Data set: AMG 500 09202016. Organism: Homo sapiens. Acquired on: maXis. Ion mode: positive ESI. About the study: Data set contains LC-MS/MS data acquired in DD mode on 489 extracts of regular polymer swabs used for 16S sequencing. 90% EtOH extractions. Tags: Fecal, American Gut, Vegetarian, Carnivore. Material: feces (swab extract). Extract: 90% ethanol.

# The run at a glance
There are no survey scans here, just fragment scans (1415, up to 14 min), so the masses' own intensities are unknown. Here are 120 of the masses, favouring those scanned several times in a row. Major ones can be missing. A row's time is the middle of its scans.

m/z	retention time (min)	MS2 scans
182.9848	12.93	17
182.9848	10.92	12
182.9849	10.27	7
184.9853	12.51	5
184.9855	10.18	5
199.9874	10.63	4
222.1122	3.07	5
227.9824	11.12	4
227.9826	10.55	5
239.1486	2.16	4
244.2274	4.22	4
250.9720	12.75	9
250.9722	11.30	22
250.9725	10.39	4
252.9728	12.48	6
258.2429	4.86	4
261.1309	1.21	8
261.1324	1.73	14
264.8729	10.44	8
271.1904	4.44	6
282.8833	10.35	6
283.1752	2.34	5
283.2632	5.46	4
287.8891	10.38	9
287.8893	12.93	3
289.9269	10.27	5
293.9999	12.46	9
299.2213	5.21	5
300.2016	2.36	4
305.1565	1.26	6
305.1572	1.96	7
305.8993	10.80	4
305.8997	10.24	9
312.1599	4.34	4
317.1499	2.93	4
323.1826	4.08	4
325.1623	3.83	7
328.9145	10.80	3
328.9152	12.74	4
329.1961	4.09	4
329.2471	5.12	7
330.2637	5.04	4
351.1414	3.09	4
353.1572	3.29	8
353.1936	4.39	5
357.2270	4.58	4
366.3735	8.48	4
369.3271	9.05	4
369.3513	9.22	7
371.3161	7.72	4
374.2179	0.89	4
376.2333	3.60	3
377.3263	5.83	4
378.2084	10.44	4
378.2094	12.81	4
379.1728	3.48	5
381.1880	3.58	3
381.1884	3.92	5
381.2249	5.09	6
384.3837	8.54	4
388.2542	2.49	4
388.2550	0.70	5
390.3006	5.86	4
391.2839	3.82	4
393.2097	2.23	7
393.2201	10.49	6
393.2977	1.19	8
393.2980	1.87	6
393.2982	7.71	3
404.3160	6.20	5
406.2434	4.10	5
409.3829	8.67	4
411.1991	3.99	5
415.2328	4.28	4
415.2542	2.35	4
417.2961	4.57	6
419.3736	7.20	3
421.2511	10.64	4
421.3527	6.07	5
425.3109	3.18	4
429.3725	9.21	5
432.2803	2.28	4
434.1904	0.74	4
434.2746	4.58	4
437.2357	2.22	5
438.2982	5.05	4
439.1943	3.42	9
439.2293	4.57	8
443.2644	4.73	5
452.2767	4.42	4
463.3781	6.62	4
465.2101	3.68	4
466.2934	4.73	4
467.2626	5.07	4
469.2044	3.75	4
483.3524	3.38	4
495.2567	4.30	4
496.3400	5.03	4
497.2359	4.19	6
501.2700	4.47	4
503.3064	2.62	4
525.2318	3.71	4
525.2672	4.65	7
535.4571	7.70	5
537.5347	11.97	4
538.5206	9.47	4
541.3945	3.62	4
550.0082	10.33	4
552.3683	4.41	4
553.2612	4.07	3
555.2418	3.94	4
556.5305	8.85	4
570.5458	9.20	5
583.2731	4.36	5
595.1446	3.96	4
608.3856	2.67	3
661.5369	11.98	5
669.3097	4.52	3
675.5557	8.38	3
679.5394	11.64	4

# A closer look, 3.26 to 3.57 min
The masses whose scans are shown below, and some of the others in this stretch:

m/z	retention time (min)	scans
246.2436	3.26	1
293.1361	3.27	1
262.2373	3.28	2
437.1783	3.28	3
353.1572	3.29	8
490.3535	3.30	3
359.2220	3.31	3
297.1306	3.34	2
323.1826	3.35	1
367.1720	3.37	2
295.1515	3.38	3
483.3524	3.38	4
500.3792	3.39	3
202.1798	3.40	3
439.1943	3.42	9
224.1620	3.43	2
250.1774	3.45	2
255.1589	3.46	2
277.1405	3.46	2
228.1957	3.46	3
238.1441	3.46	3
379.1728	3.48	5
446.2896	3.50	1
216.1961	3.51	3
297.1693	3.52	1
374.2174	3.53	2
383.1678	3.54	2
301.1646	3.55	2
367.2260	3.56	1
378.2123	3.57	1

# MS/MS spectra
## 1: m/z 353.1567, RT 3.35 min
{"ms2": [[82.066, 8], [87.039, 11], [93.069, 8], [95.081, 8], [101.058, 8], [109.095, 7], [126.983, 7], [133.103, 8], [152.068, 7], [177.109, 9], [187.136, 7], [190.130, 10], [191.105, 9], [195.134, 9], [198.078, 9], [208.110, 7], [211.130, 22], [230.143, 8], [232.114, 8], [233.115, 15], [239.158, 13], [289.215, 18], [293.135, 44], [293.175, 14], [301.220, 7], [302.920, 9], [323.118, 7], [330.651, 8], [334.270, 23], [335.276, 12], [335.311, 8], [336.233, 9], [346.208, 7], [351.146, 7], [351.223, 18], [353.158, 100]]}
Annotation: Losses from the precursor: C2H4O2 to 293.135. Low-mass fragments fit 93.069 C7H9+.

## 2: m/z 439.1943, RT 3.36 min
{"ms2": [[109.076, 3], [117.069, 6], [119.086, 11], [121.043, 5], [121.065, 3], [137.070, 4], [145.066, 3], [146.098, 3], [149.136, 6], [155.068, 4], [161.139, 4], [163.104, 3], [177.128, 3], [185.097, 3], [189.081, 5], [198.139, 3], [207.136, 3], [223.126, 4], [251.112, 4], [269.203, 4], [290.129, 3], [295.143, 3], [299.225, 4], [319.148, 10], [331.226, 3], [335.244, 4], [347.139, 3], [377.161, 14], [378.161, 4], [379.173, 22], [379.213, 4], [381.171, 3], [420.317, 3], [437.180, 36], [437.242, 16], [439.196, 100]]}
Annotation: Low-mass fragments fit 161.139 C6H17N4O+, 137.070 C7H9N2O+, 117.069 C9H9+, 109.076 C6H9N2+.

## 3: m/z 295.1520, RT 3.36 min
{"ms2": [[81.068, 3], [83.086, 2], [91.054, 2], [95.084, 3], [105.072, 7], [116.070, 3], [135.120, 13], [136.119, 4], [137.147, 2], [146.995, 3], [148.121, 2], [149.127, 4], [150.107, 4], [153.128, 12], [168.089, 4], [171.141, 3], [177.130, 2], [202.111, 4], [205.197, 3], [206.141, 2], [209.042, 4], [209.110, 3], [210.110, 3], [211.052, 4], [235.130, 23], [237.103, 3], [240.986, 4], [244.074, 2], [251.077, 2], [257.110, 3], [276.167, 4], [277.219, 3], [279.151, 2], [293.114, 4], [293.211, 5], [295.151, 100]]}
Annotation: Ion formula probably C14H24NaO5+.

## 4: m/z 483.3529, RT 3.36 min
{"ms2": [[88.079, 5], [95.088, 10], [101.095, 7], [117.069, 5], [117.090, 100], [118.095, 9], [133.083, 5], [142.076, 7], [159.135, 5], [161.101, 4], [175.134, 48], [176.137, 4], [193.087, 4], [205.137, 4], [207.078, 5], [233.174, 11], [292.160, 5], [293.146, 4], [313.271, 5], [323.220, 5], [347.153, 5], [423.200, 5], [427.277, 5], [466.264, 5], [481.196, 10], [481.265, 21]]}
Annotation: Likely PPG (8), CC(O)COC(C)COC(C)COC(C)COC(C)COC(C)COC(C)COC(C)CO (C24H50O9, [M+H]+). (p = 0.83). Class: Organooxygen compounds.
Fragment ions:
  233.174 C12H25O4+
  117.090 C6H13O2+
  117.069 C9H9+
  101.095 C6H13O+
Ranked candidates for C24H50O9 [M+H]+:
  83% PPG (8), CC(O)COC(C)COC(C)COC(C)COC(C)COC(C)COC(C)COC(C)CO
  5% CC(O)COC(C)COC(C)COC(C)COCC(C)OCC(C)OCC(C)OCC(C)O
  12% none of these

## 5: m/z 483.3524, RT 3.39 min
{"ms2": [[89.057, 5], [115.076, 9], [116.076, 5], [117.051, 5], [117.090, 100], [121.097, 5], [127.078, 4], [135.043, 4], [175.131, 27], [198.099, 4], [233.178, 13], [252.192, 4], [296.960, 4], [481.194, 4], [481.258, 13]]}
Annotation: Likely PPG (8), CC(O)COC(C)COC(C)COC(C)COC(C)COC(C)COC(C)COC(C)CO (C24H50O9, [M+H]+). (p = 0.83). Class: Organooxygen compounds.
Fragment ions:
  135.043 C8H7O2+
  117.090 C6H13O2+
Ranked candidates for C24H50O9 [M+H]+:
  83% PPG (8), CC(O)COC(C)COC(C)COC(C)COC(C)COC(C)COC(C)COC(C)CO
  4% CC(O)COC(C)COC(C)COC(C)COCC(C)OCC(C)OCC(C)OCC(C)O
  13% none of these

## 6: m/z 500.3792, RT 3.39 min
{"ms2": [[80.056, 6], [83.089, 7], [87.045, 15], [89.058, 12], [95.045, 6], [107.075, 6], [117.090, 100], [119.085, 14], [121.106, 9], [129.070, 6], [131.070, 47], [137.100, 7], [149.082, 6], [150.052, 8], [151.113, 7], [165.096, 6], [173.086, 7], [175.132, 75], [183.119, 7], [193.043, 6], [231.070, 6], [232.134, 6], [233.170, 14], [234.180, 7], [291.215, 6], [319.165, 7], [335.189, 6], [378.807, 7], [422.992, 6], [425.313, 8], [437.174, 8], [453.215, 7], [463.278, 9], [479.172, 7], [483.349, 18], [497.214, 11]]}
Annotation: Comes out with scan 4, and the two masses fit one molecule, C24H50O9, as [M+H]+ there and [M+NH4]+ here. [M+NH4]+ of C24H50O9; best candidate, uncertain: PPG (8), CC(O)COC(C)COC(C)COC(C)COC(C)COC(C)COC(C)COC(C)CO. (p = 0.52). Class: Organooxygen compounds.
Fragment ions:
  483.349 C24H51O9+ loss of NH3
  231.070 C6H15O9+
  175.132 C9H19O3+
  131.070 C6H11O3+
  119.085 C9H11+
  117.090 C6H13O2+
  89.058 C4H9O2+
Ranked candidates for C24H50O9 [M+NH4]+:
  52% PPG (8), CC(O)COC(C)COC(C)COC(C)COC(C)COC(C)COC(C)COC(C)CO
  48% none of these

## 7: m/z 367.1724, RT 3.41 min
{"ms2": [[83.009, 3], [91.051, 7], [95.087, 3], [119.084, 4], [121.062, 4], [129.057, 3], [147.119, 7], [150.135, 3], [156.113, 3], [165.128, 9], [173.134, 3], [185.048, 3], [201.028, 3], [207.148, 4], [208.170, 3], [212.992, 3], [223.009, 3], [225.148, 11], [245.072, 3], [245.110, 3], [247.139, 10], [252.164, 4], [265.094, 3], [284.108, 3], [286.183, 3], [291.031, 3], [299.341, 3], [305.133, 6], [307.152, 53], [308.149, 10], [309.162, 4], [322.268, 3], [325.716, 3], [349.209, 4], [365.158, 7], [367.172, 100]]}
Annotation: Ion formula probably C17H28NaO7+. (p = 0.57).
Fragment ions:
  367.172 precursor
  307.152 C17H23O5+
  225.148 C13H21O3+ loss of C4H7NaO4
  121.062 C6H10NaO+
  119.084 C9H11+

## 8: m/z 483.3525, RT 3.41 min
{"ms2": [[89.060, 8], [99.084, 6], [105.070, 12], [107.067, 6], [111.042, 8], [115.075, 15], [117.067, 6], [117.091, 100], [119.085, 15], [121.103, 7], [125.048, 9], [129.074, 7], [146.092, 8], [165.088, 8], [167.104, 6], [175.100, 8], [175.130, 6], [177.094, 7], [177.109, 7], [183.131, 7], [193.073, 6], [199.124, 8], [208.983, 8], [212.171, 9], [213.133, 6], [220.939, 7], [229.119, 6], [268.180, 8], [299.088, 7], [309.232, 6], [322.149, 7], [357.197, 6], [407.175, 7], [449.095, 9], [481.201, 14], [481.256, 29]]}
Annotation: Likely PPG (8), CC(O)COC(C)COC(C)COC(C)COC(C)COC(C)COC(C)COC(C)CO (C24H50O9, [M+H]+). (p = 0.79). Class: Organooxygen compounds.
Fragment ions:
  119.085 C9H11+
  117.091 C6H13O2+
  115.075 C6H11O2+
  105.070 C8H9+
  89.060 C4H9O2+ from *COC(C)CO
Ranked candidates for C24H50O9 [M+H]+:
  79% PPG (8), CC(O)COC(C)COC(C)COC(C)COC(C)COC(C)COC(C)COC(C)CO
  4% CC(O)COC(C)COC(C)COC(C)COCC(C)OCC(C)OCC(C)OCC(C)O
  17% none of these

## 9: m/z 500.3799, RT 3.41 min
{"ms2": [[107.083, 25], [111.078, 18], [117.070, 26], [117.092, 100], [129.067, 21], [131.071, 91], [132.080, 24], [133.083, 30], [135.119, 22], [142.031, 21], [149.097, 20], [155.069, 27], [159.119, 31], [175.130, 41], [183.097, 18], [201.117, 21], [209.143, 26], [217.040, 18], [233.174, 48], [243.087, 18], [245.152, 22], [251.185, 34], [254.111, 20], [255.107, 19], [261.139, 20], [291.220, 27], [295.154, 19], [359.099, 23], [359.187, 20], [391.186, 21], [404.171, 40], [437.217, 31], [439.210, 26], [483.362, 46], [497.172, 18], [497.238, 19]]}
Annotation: Appears at about the same time as scan 4, and together they fit one molecule, C24H50O9, as [M+H]+ there and [M+NH4]+ here. The ion is then C24H54NO9+.

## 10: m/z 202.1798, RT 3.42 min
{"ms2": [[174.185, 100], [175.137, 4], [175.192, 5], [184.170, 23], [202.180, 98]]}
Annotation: C11H24NO2+; most likely C11H23NO2 as [M+H]+. No structure assigned. A better scan would help confirm this. (p = 0.79).
Fragment ions:
  202.180 precursor
  174.185 C10H24NO+ loss of CO

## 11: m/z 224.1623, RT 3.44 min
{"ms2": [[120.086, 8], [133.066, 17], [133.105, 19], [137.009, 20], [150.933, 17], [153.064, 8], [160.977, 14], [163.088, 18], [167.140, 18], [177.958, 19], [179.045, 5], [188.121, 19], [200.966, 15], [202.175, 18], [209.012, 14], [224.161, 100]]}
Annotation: Appears at about the same time as scan 10, and the two masses fit one molecule, C11H23NO2, as [M+H]+ there and [M+Na]+ here. So this ion is probably C11H23NNaO2+.

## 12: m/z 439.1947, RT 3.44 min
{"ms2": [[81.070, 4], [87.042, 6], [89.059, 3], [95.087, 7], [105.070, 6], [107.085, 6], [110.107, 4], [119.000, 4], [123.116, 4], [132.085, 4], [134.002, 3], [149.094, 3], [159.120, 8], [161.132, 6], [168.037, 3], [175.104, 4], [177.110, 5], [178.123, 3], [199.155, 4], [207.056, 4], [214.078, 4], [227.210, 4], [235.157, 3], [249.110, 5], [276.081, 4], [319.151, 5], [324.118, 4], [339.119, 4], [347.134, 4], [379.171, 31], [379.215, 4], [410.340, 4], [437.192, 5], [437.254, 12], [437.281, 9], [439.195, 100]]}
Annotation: Losses from the precursor: C2H4O2 to 379.171. Low-mass fragments fit 161.132 C12H17+, 123.116 C9H15+, 107.085 C8H11+, 105.070 C8H9+, 89.059 C4H9O2+.

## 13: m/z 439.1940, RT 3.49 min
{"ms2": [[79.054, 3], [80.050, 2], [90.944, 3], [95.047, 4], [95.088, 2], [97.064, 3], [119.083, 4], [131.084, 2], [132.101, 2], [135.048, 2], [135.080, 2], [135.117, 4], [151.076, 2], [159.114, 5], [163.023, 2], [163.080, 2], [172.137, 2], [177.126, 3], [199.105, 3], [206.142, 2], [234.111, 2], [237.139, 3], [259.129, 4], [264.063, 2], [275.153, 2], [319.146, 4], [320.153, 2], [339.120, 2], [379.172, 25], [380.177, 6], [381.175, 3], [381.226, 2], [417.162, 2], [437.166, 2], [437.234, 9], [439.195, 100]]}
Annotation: Losses from the precursor: C2H4O2 to 379.172, C6H12O6 to 259.129. Low-mass fragments fit 135.117 C10H15+, 135.080 C9H11O+, 131.084 C10H11+, 80.050 C5H6N+, 79.054 C6H7+.

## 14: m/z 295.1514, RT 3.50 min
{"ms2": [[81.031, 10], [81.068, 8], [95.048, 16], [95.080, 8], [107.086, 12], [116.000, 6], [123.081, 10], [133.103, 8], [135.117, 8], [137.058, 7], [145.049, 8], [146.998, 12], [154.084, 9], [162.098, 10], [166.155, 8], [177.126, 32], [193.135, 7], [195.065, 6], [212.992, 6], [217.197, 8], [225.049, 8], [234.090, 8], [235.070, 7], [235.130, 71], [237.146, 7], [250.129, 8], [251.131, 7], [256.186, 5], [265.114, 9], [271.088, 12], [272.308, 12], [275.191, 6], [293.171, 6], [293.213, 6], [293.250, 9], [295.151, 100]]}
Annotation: Ion formula probably C14H24NaO5+. (p = 0.84).
Fragment ions:
  295.151 precursor
  237.146 C12H22NaO3+ loss of C2H2O2
  235.130 C12H20NaO3+ loss of C2H4O2
  177.126 C12H17O+
  145.049 C6H9O4+ loss of C8H15NaO
  137.058 C8H9O2+
  135.117 C10H15+ loss of C4H9NaO5
  123.081 C8H11O+ loss of C6H13NaO4
  95.048 C6H7O+
  81.031 C3H6NaO+

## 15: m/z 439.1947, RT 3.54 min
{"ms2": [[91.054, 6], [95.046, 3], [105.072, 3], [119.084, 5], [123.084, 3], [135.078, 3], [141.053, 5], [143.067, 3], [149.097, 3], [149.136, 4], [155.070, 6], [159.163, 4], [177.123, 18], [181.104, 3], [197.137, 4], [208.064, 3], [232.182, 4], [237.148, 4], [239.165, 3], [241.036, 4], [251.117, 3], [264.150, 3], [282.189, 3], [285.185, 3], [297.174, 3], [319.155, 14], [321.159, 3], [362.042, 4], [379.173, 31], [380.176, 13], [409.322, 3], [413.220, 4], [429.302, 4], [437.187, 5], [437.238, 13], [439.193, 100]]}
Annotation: Ion formula probably C20H32NaO9+. A better scan would help confirm this.

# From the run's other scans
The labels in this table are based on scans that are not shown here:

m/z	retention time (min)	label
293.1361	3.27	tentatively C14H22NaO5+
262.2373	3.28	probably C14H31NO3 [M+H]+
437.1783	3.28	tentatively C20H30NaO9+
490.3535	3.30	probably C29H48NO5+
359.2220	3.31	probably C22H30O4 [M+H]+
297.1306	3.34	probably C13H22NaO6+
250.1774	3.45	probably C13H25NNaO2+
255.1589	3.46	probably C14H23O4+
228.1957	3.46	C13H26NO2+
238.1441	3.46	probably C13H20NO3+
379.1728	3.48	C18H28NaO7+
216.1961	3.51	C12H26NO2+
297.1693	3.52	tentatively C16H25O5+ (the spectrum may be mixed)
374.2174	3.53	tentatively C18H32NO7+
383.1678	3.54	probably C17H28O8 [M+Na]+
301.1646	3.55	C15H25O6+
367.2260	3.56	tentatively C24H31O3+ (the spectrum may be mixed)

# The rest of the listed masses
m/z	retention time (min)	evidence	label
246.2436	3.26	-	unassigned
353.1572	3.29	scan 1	unassigned
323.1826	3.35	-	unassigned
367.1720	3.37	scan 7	tentatively C17H28NaO7+
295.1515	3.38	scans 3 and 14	tentatively C14H24NaO5+
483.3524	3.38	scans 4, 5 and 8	likely PPG (8), C24H50O9 [M+H]+, usually a lab contaminant
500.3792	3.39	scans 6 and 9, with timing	probably [M+NH4]+ of the molecule that gives 483.3524 (likely PPG (8)), usually a lab contaminant
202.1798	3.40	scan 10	probably C11H23NO2 [M+H]+
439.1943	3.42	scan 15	tentatively C20H32NaO9+
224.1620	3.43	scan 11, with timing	probably [M+Na]+ of the molecule that gives 202.1798 (C11H23NO2)
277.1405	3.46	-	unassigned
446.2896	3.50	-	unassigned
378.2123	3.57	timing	probably [M+NH4]+ of the molecule that gives 383.1678 (C17H28O8)

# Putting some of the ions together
- At 3.38 min, 2 masses probably come from one molecule, likely PPG (8) (C24H50O9), usually a lab contaminant: 483.3524 [M+H]+ and 500.3792 [M+NH4]+.
- At 3.40 min, 2 masses probably come from one molecule, C11H23NO2: 202.1798 [M+H]+ and 224.1620 [M+Na]+.
- At 3.54 min, 2 masses probably come from one molecule, C17H28O8: 383.1678 [M+Na]+ and 378.2123 [M+NH4]+.